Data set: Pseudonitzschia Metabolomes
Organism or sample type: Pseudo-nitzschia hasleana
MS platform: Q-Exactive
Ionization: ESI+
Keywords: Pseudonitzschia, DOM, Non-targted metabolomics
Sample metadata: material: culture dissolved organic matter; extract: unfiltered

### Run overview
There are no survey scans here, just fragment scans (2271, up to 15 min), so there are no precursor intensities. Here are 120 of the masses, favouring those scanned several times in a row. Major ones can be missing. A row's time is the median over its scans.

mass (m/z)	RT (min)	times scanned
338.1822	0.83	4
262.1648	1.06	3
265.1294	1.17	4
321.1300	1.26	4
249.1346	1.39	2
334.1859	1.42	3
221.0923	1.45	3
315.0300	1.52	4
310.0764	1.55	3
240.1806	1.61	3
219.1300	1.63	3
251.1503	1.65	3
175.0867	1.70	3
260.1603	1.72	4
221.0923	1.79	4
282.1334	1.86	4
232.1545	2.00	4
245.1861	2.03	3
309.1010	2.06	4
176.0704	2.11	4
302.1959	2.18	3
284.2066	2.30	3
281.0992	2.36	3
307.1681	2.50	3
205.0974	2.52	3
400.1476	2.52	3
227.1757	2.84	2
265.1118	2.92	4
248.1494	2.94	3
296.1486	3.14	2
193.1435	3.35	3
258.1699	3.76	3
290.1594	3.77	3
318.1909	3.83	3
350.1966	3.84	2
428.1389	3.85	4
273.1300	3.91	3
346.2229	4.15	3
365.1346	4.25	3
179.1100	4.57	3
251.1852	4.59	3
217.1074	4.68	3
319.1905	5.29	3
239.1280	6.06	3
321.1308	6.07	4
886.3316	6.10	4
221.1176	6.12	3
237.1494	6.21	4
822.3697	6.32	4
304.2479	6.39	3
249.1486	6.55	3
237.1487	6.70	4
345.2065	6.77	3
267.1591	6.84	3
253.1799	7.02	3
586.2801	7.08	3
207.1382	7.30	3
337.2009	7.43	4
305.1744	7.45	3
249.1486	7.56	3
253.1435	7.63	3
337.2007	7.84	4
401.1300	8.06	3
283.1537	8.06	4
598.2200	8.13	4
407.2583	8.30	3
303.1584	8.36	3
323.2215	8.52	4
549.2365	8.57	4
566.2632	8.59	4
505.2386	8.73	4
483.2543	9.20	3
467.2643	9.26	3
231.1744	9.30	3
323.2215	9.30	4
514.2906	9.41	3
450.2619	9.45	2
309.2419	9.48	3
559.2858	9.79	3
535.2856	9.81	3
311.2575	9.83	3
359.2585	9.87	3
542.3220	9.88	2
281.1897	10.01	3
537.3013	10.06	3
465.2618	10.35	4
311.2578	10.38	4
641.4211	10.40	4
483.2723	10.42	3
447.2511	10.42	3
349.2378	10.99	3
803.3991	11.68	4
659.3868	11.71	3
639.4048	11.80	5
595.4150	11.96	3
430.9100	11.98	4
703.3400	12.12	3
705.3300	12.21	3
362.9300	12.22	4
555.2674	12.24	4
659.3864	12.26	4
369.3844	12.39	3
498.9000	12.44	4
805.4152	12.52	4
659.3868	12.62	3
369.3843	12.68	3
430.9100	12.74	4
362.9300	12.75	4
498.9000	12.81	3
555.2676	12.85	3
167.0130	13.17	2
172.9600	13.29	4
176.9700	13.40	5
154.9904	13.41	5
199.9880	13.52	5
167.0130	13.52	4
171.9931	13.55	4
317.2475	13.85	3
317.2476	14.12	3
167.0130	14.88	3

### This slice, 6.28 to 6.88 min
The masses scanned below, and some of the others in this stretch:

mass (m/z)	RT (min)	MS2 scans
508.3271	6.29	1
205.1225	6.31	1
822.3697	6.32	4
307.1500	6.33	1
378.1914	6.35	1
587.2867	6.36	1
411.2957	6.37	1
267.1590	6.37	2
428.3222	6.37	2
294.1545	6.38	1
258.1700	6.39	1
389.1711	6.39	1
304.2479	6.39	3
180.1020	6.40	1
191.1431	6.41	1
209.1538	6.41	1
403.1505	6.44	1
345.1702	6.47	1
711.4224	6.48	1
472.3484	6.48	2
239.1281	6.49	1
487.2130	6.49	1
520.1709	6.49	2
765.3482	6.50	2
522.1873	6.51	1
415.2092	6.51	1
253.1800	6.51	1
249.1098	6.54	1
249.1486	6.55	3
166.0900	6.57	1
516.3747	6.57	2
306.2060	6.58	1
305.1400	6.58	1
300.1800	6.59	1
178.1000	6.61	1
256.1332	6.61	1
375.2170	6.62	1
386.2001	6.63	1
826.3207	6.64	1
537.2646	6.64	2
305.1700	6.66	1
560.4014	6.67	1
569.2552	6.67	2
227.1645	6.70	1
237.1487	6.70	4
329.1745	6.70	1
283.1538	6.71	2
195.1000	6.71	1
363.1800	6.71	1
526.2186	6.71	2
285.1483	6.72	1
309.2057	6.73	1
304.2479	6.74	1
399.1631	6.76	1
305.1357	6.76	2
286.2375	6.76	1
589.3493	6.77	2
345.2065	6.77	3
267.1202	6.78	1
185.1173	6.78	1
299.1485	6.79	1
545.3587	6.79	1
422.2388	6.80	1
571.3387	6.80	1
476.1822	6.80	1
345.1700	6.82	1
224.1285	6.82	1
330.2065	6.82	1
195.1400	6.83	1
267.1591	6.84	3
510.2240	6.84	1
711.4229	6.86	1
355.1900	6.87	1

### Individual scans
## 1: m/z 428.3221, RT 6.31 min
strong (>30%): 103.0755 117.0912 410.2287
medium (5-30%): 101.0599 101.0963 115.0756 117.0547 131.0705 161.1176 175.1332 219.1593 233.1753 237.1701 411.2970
Likely formula C20H42O8 ([M+NH4]+, ion C20H46NO8+). Confidence 0.94.
Fragment ions:
- m/z 411.2970 C20H43O8+ (loss of NH3)
- m/z 237.1701 C11H25O5+
- m/z 233.1753 C12H25O4+
- m/z 219.1593 C11H23O4+
- m/z 175.1332 C9H19O3+
- m/z 161.1176 C8H17O3+
- m/z 131.0705 C6H11O3+
- m/z 117.0912 C6H13O2+
- m/z 117.0547 C5H9O3+
- m/z 115.0756 C6H11O2+
- m/z 103.0755 C5H11O2+
- m/z 101.0963 C6H13O+
- m/z 101.0599 C5H9O2+

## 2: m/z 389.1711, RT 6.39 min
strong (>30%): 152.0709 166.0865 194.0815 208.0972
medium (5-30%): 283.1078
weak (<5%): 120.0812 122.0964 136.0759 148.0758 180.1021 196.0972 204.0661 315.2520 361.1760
Likely formula C20H24N2O6 ([M+H]+, ion C20H25N2O6+). Confidence 0.87.
Candidates for C20H24N2O6 [M+H]+, with the chance of each:
- COC(=O)CCc1c(Cc2[nH]c(C=O)c(C)c2CCC(=O)O)[nH]c(C=O)c1C (0.45)
- none of these (0.55)
Fragment ions:
- m/z 283.1078 C16H15N2O3+
- m/z 208.0972 C11H14NO3+
- m/z 194.0815 C10H12NO3+
- m/z 166.0865 C9H12NO2+
- m/z 152.0709 C8H10NO2+
- m/z 148.0758 C9H10NO+
- m/z 136.0759 C8H10NO+

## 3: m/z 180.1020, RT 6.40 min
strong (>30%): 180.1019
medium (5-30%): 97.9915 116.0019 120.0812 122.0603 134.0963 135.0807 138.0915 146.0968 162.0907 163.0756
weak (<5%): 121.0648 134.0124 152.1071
Likely formula C10H13NO2 ([M+H]+, ion C10H14NO2+). Confidence 0.83.
Fragment ions:
- m/z 180.1019 C10H14NO2+ precursor
- m/z 163.0756 C10H11O2+ (loss of NH3)
- m/z 162.0907 C10H12NO+ (loss of H2O)
- m/z 152.1071 C9H14NO+ (loss of CO)
- m/z 138.0915 C8H12NO+ (loss of C2H2O)
- m/z 135.0807 C9H11O+ (loss of CH3NO)
- m/z 134.0963 C9H12N+ (loss of CH2O2)
- m/z 122.0603 C7H8NO+ (loss of C3H6O)
- m/z 121.0648 C8H9O+ (loss of C2H5NO)
- m/z 120.0812 C8H10N+ (loss of C2H4O2)

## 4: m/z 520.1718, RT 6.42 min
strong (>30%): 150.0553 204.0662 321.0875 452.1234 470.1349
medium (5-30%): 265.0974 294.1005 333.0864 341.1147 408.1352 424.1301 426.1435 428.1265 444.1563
Ion formula probably C27H26N3O8+. Confidence 0.70.
Fragment ions:
- m/z 470.1349 C26H20N3O6+
- m/z 452.1234 C26H18N3O5+
- m/z 444.1563 C25H22N3O5+ (loss of C2H4O3)
- m/z 428.1265 C26H20O6+•
- m/z 426.1435 C22H22N2O7+•
- m/z 424.1301 C25H18N3O4+
- m/z 408.1352 C25H18N3O3+
- m/z 341.1147 C18H17N2O5+
- m/z 333.0864 C19H13N2O4+
- m/z 321.0875 C18H13N2O4+
- m/z 294.1005 C17H14N2O3+•
- m/z 265.0974 C16H13N2O2+
- m/z 204.0662 C11H10NO3+
- m/z 150.0553 C8H8NO2+

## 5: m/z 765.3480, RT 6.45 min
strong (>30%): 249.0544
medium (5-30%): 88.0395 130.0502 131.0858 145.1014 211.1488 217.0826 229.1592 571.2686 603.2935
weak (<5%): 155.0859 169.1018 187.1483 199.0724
By mass alone: 145.1014 C11H13+, 131.0858 C10H11+, 130.0502 C5H8NO3+, 88.0395 C3H6NO2+. No confident formula. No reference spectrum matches.

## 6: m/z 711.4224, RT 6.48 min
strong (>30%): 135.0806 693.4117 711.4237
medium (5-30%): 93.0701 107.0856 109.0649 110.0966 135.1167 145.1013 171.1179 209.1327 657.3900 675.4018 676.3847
Ion formula probably C40H59N2O9+. Confidence 0.58.
Fragment ions:
- m/z 711.4237 C40H59N2O9+ precursor
- m/z 693.4117 C40H57N2O8+ (loss of H2O)
- m/z 676.3847 C40H54NO8+ (loss of H2O + NH3)
- m/z 675.4018 C40H55N2O7+ (loss of 2 H2O)
- m/z 657.3900 C40H53N2O6+ (loss of 3 H2O)
- m/z 209.1327 C16H17+
- m/z 171.1179 C13H15+
- m/z 145.1013 C11H13+
- m/z 135.1167 C10H15+
- m/z 135.0806 C9H11O+
- m/z 110.0966 C7H12N+
- m/z 109.0649 C7H9O+
- m/z 107.0856 C8H11+
- m/z 93.0701 C7H9+

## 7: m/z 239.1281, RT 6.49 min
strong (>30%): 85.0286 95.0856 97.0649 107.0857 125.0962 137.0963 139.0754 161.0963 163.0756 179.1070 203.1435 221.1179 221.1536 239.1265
Losses from the precursor: H2O to 221.1179, C2H4O2 to 179.1070, C5H8O4 to 107.0857. By mass alone: 137.0963 C9H13O+, 125.0962 C8H13O+, 107.0857 C8H11+, 97.0649 C6H9O+, 95.0856 C7H11+, 85.0286 C4H5O2+. No confident formula. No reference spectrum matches.

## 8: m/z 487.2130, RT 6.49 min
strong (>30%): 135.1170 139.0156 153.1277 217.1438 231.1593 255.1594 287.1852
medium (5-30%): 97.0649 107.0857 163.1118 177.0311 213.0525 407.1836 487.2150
By mass alone: 163.1118 C11H15O+, 153.1277 C10H17O+, 135.1170 C10H15+, 107.0857 C8H11+, 97.0649 C6H9O+. Formula candidates: C25H36NaO6S+ 0.24. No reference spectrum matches.

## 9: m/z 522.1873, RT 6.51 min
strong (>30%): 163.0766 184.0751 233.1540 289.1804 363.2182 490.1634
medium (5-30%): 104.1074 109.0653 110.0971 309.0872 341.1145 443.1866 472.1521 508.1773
By mass alone: 110.0971 C7H12N+, 109.0653 C7H9O+, 104.1074 C5H14NO+. No confident formula. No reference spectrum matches.

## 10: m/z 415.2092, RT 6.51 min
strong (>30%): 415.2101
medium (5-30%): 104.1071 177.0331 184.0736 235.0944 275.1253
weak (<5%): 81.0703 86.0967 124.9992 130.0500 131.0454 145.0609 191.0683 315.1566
By mass alone: 145.0609 C5H9N2O3+, 130.0500 C5H8NO3+, 104.1071 C5H14NO+, 86.0967 C5H12N+, 81.0703 C6H9+. Formula candidates: C20H27N6O4+ 0.09. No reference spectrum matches.

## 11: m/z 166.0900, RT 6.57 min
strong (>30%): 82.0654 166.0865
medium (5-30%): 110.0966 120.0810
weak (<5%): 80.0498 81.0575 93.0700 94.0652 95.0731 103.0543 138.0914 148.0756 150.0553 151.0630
No confident formula. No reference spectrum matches.

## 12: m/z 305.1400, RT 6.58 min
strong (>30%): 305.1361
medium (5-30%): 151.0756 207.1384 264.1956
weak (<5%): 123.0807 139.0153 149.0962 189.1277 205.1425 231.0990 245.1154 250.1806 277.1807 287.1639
By mass alone: 151.0756 C9H11O2+, 149.0962 C10H13O+, 123.0807 C8H11O+. No confident formula. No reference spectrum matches.

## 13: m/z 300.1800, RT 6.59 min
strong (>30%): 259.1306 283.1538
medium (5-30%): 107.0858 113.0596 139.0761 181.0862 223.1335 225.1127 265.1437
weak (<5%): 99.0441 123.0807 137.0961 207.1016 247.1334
Likely formula C15H22O5 ([M+NH4]+, ion C15H26NO5+). Confidence 0.92.
Fragment ions:
- m/z 283.1538 C15H23O5+ (loss of NH3)
- m/z 265.1437 C15H21O4+ (loss of H2O + NH3)
- m/z 247.1334 C15H19O3+ (loss of 2 H2O + NH3)
- m/z 225.1127 C12H17O4+ (loss of C3H9NO)
- m/z 223.1335 C13H19O3+ (loss of C2H7NO2)
- m/z 207.1016 C12H15O3+
- m/z 181.0862 C10H13O3+
- m/z 139.0761 C8H11O2+
- m/z 137.0961 C9H13O+
- m/z 123.0807 C8H11O+
- m/z 113.0596 C6H9O2+
- m/z 107.0858 C8H11+
- m/z 99.0441 C5H7O2+

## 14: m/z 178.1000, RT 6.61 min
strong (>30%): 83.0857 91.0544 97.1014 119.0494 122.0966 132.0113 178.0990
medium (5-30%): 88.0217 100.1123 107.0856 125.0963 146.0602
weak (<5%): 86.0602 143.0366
Likely formula C8H16ClNO ([M+H]+, ion C8H17ClNO+). Confidence 0.77.
Candidates for C8H16ClNO [M+H]+, with the chance of each:
- 8-chlorooctanamide, NC(=O)CCCCCCCCl (0.52)
- none of these (0.48)
Fragment ions:
- m/z 178.0990 C8H17ClNO+ precursor
- m/z 100.1123 C6H14N+ (loss of C2H3ClO)
- m/z 97.1014 C7H13+ (loss of CH4ClNO)
- m/z 86.0602 C4H8NO+ (loss of C4H9Cl)
- m/z 83.0857 C6H11+ (loss of C2H6ClNO)

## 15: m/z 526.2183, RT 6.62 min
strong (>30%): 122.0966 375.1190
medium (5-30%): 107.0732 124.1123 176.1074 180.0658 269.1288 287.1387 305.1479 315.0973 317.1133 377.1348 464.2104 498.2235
Ion formula probably C27H32N3O8+. Confidence 0.61.
Fragment ions:
- m/z 498.2235 C26H32N3O7+ (loss of CO)
- m/z 377.1348 C18H21N2O7+
- m/z 375.1190 C18H19N2O7+
- m/z 317.1133 C16H17N2O5+
- m/z 315.0973 C16H15N2O5+
- m/z 287.1387 C16H19N2O3+
- m/z 269.1288 C16H17N2O2+
- m/z 180.0658 C9H10NO3+
- m/z 176.1074 C11H14NO+
- m/z 124.1123 C8H14N+
- m/z 122.0966 C8H12N+

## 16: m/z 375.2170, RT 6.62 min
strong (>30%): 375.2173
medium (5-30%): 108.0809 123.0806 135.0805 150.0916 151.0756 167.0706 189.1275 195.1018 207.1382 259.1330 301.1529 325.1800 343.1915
Likely formula C22H30O5 ([M+H]+, ion C22H31O5+). Confidence 0.82.
Fragment ions:
- m/z 375.2173 C22H31O5+ precursor
- m/z 343.1915 C21H27O4+ (loss of CH4O)
- m/z 325.1800 C21H25O3+
- m/z 259.1330 C16H19O3+
- m/z 207.1382 C13H19O2+
- m/z 195.1018 C11H15O3+
- m/z 189.1275 C13H17O+
- m/z 167.0706 C9H11O3+
- m/z 151.0756 C9H11O2+
- m/z 135.0805 C9H11O+
- m/z 123.0806 C8H11O+

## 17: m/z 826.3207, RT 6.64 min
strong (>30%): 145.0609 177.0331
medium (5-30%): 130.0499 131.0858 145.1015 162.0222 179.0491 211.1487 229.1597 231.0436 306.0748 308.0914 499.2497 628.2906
By mass alone: 145.1015 C11H13+, 145.0609 C5H9N2O3+, 131.0858 C10H11+, 130.0499 C5H8NO3+. No confident formula. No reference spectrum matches.

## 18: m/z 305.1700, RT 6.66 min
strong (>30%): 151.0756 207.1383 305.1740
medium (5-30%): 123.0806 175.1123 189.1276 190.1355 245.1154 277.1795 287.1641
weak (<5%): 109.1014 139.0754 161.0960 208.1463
By mass alone: 123.0806 C8H11O+. No confident formula. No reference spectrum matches.

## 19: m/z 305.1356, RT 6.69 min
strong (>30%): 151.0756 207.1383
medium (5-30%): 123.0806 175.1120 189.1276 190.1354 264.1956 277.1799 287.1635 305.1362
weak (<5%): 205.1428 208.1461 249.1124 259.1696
Likely formula C15H22O5 ([M+Na]+, ion C15H22NaO5+). A better scan would help confirm this. Confidence 0.73.
Candidates for C15H22O5 [M+Na]+, with the chance of each:
- artemisinin, CC1CCC2C(C)C(=O)OC3OC4(C)CCC1C32OO4 (0.14)
- CC(=O)C1CCC(C)C2CCC3(C)OC(OC=O)C12O3 (0.06)
- CC1CCC2(O)C(C)(O)C(=O)OC23CC(C)(C)C2OC123 (0.03)
- none of these (0.77)
Fragment ions:
- m/z 305.1362 C15H22NaO5+ precursor
- m/z 207.1383 C13H19O2+ (loss of C2H3NaO3)
- m/z 190.1354 C13H18O+•
- m/z 189.1276 C13H17O+
- m/z 175.1120 C12H15O+
- m/z 151.0756 C9H11O2+
- m/z 123.0806 C8H11O+

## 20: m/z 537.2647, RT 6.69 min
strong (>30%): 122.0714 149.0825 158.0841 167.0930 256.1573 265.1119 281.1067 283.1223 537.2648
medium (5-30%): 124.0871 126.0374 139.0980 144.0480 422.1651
By mass alone: 167.0930 C7H11N4O+, 149.0825 C7H9N4+, 139.0980 C6H11N4+, 124.0871 C6H10N3+, 122.0714 C6H8N3+. Formula candidates: C28H37N6O3S+ 0.15. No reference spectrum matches.

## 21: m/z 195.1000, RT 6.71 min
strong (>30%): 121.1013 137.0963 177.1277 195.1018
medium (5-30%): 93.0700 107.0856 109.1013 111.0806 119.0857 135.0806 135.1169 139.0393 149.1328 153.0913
Ion formula probably C11H15O3+. Confidence 0.90.
Fragment ions:
- m/z 195.1018 C11H15O3+ precursor
- m/z 153.0913 C9H13O2+ (loss of C2H2O)
- m/z 139.0393 C7H7O3+ (loss of C4H8)
- m/z 137.0963 C9H13O+ (loss of C2H2O2)
- m/z 135.0806 C9H11O+ (loss of C2H4O2)
- m/z 121.1013 C9H13+ (loss of C2H2O3)
- m/z 119.0857 C9H11+ (loss of C2H4O3)
- m/z 111.0806 C7H11O+ (loss of C4H4O2)
- m/z 109.1013 C8H13+ (loss of C3H2O3)
- m/z 107.0856 C8H11+ (loss of C3H4O3)
- m/z 93.0700 C7H9+

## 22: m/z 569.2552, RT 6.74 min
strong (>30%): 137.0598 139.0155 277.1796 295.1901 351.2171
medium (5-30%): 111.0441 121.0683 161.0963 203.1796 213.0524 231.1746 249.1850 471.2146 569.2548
By mass alone: 111.0441 C6H7O2+. Formula candidates: C27H46KO8S+ 0.09. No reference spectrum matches.

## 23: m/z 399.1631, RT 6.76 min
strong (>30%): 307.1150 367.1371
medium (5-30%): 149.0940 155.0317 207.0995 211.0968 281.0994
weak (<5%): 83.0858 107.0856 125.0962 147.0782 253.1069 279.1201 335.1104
Likely formula C17H28O9 ([M+Na]+, ion C17H28NaO9+). Confidence 0.82.
Fragment ions:
- m/z 367.1371 C16H24NaO8+ (loss of CH4O)
- m/z 307.1150 C14H20NaO6+ (loss of C3H8O3)
- m/z 281.0994 C12H18NaO6+
- m/z 211.0968 C11H15O4+
- m/z 207.0995 C10H16NaO3+
- m/z 155.0317 C5H8NaO4+
- m/z 149.0940 C8H14NaO+
- m/z 147.0782 C8H12NaO+
- m/z 83.0858 C6H11+

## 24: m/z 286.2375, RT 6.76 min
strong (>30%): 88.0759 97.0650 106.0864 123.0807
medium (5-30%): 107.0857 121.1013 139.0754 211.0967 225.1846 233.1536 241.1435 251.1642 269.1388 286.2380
Ion formula C16H32NO3+; adduct and structure open. Confidence 0.94.
Fragment ions:
- m/z 286.2380 C16H32NO3+ precursor
- m/z 225.1846 C14H25O2+ (loss of C2H7NO)
- m/z 139.0754 C8H11O2+
- m/z 123.0807 C8H11O+
- m/z 121.1013 C9H13+
- m/z 107.0857 C8H11+
- m/z 106.0864 C4H12NO2+
- m/z 97.0650 C6H9O+
- m/z 88.0759 C4H10NO+

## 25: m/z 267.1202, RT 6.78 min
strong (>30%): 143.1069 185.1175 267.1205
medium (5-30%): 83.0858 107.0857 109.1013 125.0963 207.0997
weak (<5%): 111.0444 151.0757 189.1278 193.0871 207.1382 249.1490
Likely formula C12H20O5 ([M+Na]+, ion C12H20NaO5+). Confidence 0.93.
Fragment ions:
- m/z 267.1205 C12H20NaO5+ precursor
- m/z 207.0997 C10H16NaO3+ (loss of C2H4O2)
- m/z 193.0871 C11H13O3+
- m/z 185.1175 C10H17O3+ (loss of C2H3NaO2)
- m/z 151.0757 C9H11O2+
- m/z 143.1069 C8H15O2+
- m/z 125.0963 C8H13O+
- m/z 111.0444 C6H7O2+
- m/z 109.1013 C8H13+
- m/z 107.0857 C8H11+
- m/z 83.0858 C6H11+

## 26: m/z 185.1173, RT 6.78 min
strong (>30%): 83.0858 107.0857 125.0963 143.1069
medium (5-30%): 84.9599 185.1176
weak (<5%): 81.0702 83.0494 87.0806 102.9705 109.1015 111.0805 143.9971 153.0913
Ion formula C10H17O3+; adduct and structure open. Confidence 0.99.
Fragment ions:
- m/z 185.1176 C10H17O3+ precursor
- m/z 143.1069 C8H15O2+ (loss of C2H2O)
- m/z 125.0963 C8H13O+ (loss of C2H4O2)
- m/z 111.0805 C7H11O+ (loss of C3H6O2)
- m/z 107.0857 C8H11+ (loss of C2H6O3)
- m/z 83.0858 C6H11+

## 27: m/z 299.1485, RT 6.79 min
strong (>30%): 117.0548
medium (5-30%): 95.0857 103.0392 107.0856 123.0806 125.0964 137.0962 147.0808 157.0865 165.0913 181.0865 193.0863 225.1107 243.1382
Ion formula C15H23O6+; adduct and structure open. A better scan would help confirm this. Confidence 0.92.
Fragment ions:
- m/z 193.0863 C11H13O3+
- m/z 181.0865 C10H13O3+
- m/z 165.0913 C10H13O2+
- m/z 157.0865 C8H13O3+
- m/z 147.0808 C10H11O+
- m/z 137.0962 C9H13O+
- m/z 125.0964 C8H13O+
- m/z 123.0806 C8H11O+
- m/z 117.0548 C5H9O3+
- m/z 107.0856 C8H11+
- m/z 103.0392 C4H7O3+
- m/z 95.0857 C7H11+

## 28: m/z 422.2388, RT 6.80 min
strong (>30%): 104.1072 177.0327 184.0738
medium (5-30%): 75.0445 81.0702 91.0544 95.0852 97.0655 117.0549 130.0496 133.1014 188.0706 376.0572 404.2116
By mass alone: 133.1014 C10H13+, 130.0496 C5H8NO3+, 117.0549 C5H9O3+, 104.1072 C5H14NO+, 95.0852 C7H11+, 91.0544 C7H7+, 81.0702 C6H9+, 75.0445 C3H7O2+. No confident formula. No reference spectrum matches.

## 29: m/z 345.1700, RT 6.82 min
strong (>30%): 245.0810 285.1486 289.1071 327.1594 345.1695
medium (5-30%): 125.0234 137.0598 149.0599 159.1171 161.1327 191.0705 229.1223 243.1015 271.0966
Ion formula C20H25O5+; adduct and structure open. Confidence 1.00.
Fragment ions:
- m/z 345.1695 C20H25O5+ precursor
- m/z 327.1594 C20H23O4+ (loss of H2O)
- m/z 289.1071 C16H17O5+ (loss of C4H8)
- m/z 285.1486 C18H21O3+ (loss of C2H4O2)
- m/z 271.0966 C16H15O4+ (loss of C4H10O)
- m/z 245.0810 C14H13O4+
- m/z 243.1015 C15H15O3+
- m/z 229.1223 C15H17O2+
- m/z 191.0705 C11H11O3+
- m/z 161.1327 C12H17+
- m/z 159.1171 C12H15+
- m/z 149.0599 C9H9O2+
- m/z 137.0598 C8H9O2+
- m/z 125.0234 C6H5O3+

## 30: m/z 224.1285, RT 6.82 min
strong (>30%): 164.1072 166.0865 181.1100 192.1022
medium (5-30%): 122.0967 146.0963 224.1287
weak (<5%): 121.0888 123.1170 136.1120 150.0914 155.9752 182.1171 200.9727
Ion formula C12H18NO3+; adduct and structure open. Confidence 1.00.
Fragment ions:
- m/z 224.1287 C12H18NO3+ precursor
- m/z 192.1022 C11H14NO2+ (loss of CH4O)
- m/z 181.1100 C10H15NO2+•
- m/z 166.0865 C9H12NO2+ (loss of C3H6O)
- m/z 164.1072 C10H14NO+ (loss of C2H4O2)
- m/z 146.0963 C10H12N+ (loss of C2H6O3)
- m/z 122.0967 C8H12N+

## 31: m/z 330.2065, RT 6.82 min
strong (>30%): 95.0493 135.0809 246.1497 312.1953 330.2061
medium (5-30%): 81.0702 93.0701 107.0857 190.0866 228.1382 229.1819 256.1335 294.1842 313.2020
Ion formula C20H28NO3+; adduct and structure open. Confidence 1.00.
Candidates for C20H27NO3 [M+H]+, with the chance of each:
- Trilostane, CC12CCC3C(CCC45OC4C(O)=C(C#N)CC35C)C1CCC2O (0.14)
- none of these (0.86)
Fragment ions:
- m/z 330.2061 C20H28NO3+ precursor
- m/z 312.1953 C20H26NO2+ (loss of H2O)
- m/z 256.1335 C16H18NO2+ (loss of C4H10O)
- m/z 246.1497 C15H20NO2+ (loss of C5H8O)
- m/z 229.1819 C16H23N+•
- m/z 228.1382 C15H18NO+
- m/z 190.0866 C11H12NO2+
- m/z 135.0809 C9H11O+
- m/z 107.0857 C8H11+
- m/z 95.0493 C6H7O+
- m/z 93.0701 C7H9+
- m/z 81.0702 C6H9+

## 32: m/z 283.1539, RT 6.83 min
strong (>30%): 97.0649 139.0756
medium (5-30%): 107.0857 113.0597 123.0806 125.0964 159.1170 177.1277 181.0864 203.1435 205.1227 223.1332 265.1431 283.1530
Elutes with scan 19, and together they fit one molecule, C15H22O5, as [M+Na]+ there and [M+H]+ here. That would make the ion C15H23O5+.
Fragment ions:
- m/z 283.1530 C15H23O5+ precursor
- m/z 265.1431 C15H21O4+ (loss of H2O)
- m/z 223.1332 C13H19O3+ (loss of C2H4O2)
- m/z 205.1227 C13H17O2+ (loss of C2H6O3)
- m/z 203.1435 C14H19O+ (loss of CH4O4)
- m/z 181.0864 C10H13O3+
- m/z 177.1277 C12H17O+
- m/z 159.1170 C12H15+
- m/z 139.0756 C8H11O2+
- m/z 125.0964 C8H13O+
- m/z 123.0806 C8H11O+
- m/z 113.0597 C6H9O2+
- m/z 107.0857 C8H11+
- m/z 97.0649 C6H9O+

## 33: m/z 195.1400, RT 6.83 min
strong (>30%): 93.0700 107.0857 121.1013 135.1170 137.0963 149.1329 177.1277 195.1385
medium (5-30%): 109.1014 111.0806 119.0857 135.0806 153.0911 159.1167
Ion formula C12H19O2+; adduct and structure open. Confidence 0.92.
Fragment ions:
- m/z 195.1385 C12H19O2+ precursor
- m/z 177.1277 C12H17O+ (loss of H2O)
- m/z 159.1167 C12H15+ (loss of 2 H2O)
- m/z 153.0911 C9H13O2+ (loss of C3H6)
- m/z 149.1329 C11H17+ (loss of CH2O2)
- m/z 137.0963 C9H13O+ (loss of C3H6O)
- m/z 135.1170 C10H15+ (loss of C2H4O2)
- m/z 135.0806 C9H11O+ (loss of C3H8O)
- m/z 121.1013 C9H13+ (loss of C3H6O2)
- m/z 119.0857 C9H11+ (loss of C3H8O2)
- m/z 111.0806 C7H11O+ (loss of C5H8O)
- m/z 109.1014 C8H13+ (loss of C4H6O2)
- m/z 107.0857 C8H11+ (loss of C4H8O2)
- m/z 93.0700 C7H9+

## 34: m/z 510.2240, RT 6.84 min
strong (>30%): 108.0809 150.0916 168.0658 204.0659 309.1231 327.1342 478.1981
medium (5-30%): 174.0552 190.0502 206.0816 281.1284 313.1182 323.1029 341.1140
Ion formula probably C27H32N3O7+. Confidence 0.85.
Fragment ions:
- m/z 478.1981 C26H28N3O6+ (loss of CH4O)
- m/z 341.1140 C18H17N2O5+
- m/z 327.1342 C18H19N2O4+
- m/z 323.1029 C18H15N2O4+
- m/z 313.1182 C17H17N2O4+
- m/z 309.1231 C18H17N2O3+
- m/z 281.1284 C17H17N2O2+
- m/z 206.0816 C11H12NO3+
- m/z 204.0659 C11H10NO3+
- m/z 190.0502 C10H8NO3+
- m/z 174.0552 C10H8NO2+
- m/z 168.0658 C8H10NO3+
- m/z 150.0916 C9H12NO+
- m/z 108.0809 C7H10N+

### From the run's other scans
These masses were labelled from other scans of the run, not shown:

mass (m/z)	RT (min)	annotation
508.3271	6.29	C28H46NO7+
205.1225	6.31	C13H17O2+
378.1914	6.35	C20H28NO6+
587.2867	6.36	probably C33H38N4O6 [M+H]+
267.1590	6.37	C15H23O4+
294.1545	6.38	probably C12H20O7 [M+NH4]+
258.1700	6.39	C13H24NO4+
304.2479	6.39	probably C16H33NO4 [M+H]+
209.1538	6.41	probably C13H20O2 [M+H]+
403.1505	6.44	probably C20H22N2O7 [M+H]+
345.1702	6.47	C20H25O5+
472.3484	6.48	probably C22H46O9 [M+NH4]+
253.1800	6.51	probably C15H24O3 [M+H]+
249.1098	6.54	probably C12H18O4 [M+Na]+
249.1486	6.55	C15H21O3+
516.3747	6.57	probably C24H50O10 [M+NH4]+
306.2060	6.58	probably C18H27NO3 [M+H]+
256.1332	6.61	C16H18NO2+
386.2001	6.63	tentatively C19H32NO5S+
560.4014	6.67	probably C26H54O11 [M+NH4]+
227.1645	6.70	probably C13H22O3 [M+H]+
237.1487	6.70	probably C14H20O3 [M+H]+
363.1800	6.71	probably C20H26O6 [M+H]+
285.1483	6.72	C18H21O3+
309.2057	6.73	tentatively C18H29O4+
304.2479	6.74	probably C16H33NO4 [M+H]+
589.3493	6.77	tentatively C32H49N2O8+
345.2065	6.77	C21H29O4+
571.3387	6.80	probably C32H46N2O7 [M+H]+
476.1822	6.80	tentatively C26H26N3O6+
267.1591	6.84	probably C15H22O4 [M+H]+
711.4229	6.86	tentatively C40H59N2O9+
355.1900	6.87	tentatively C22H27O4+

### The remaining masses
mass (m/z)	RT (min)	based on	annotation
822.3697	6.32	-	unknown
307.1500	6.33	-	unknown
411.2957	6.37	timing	probably [M+H]+ of the molecule that gives 428.3222 (C20H42O8)
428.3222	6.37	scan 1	probably C20H42O8 [M+NH4]+
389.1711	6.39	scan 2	probably C20H24N2O6 [M+H]+
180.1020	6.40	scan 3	probably C10H13NO2 [M+H]+
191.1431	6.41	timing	probably [M+H-H2O]+ of the molecule that gives 209.1538 (C13H20O2)
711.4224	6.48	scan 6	tentatively C40H59N2O9+
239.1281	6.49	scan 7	unknown
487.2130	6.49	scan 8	unknown
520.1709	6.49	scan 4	tentatively C27H26N3O8+
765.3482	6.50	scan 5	unknown
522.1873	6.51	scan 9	unknown
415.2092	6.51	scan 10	unknown
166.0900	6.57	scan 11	unknown
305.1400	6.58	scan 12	unknown
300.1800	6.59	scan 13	probably C15H22O5 [M+NH4]+
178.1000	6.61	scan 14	probably C8H16ClNO [M+H]+
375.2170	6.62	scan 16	probably C22H30O5 [M+H]+
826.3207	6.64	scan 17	unknown
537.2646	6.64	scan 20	unknown
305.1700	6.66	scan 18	unknown
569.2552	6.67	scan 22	unknown
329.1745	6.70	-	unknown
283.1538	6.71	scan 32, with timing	probably [M+H]+ of the molecule that gives 305.1357 (C15H22O5)
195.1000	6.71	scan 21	tentatively C11H15O3+
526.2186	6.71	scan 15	tentatively C27H32N3O8+
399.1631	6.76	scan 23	probably C17H28O9 [M+Na]+
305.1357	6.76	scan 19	probably C15H22O5 [M+Na]+
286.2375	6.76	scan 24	C16H32NO3+
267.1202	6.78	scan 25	probably C12H20O5 [M+Na]+
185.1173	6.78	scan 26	C10H17O3+
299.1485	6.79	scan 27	probably C15H23O6+
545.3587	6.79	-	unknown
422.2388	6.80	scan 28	unknown
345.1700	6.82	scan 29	C20H25O5+
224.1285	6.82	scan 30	C12H18NO3+
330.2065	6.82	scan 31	C20H28NO3+
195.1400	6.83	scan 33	C12H19O2+
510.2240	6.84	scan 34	tentatively C27H32N3O7+

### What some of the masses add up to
- At 6.37 min, 2 masses probably come from one molecule, C20H42O8: 428.3222 [M+NH4]+ and 411.2957 [M+H]+.
- At 6.41 min, 2 masses probably come from one molecule, C13H20O2: 209.1538 [M+H]+ and 191.1431 [M+H-H2O]+.
- At 6.76 min, 2 masses probably come from one molecule, C15H22O5: 305.1357 [M+Na]+ and 283.1538 [M+H]+.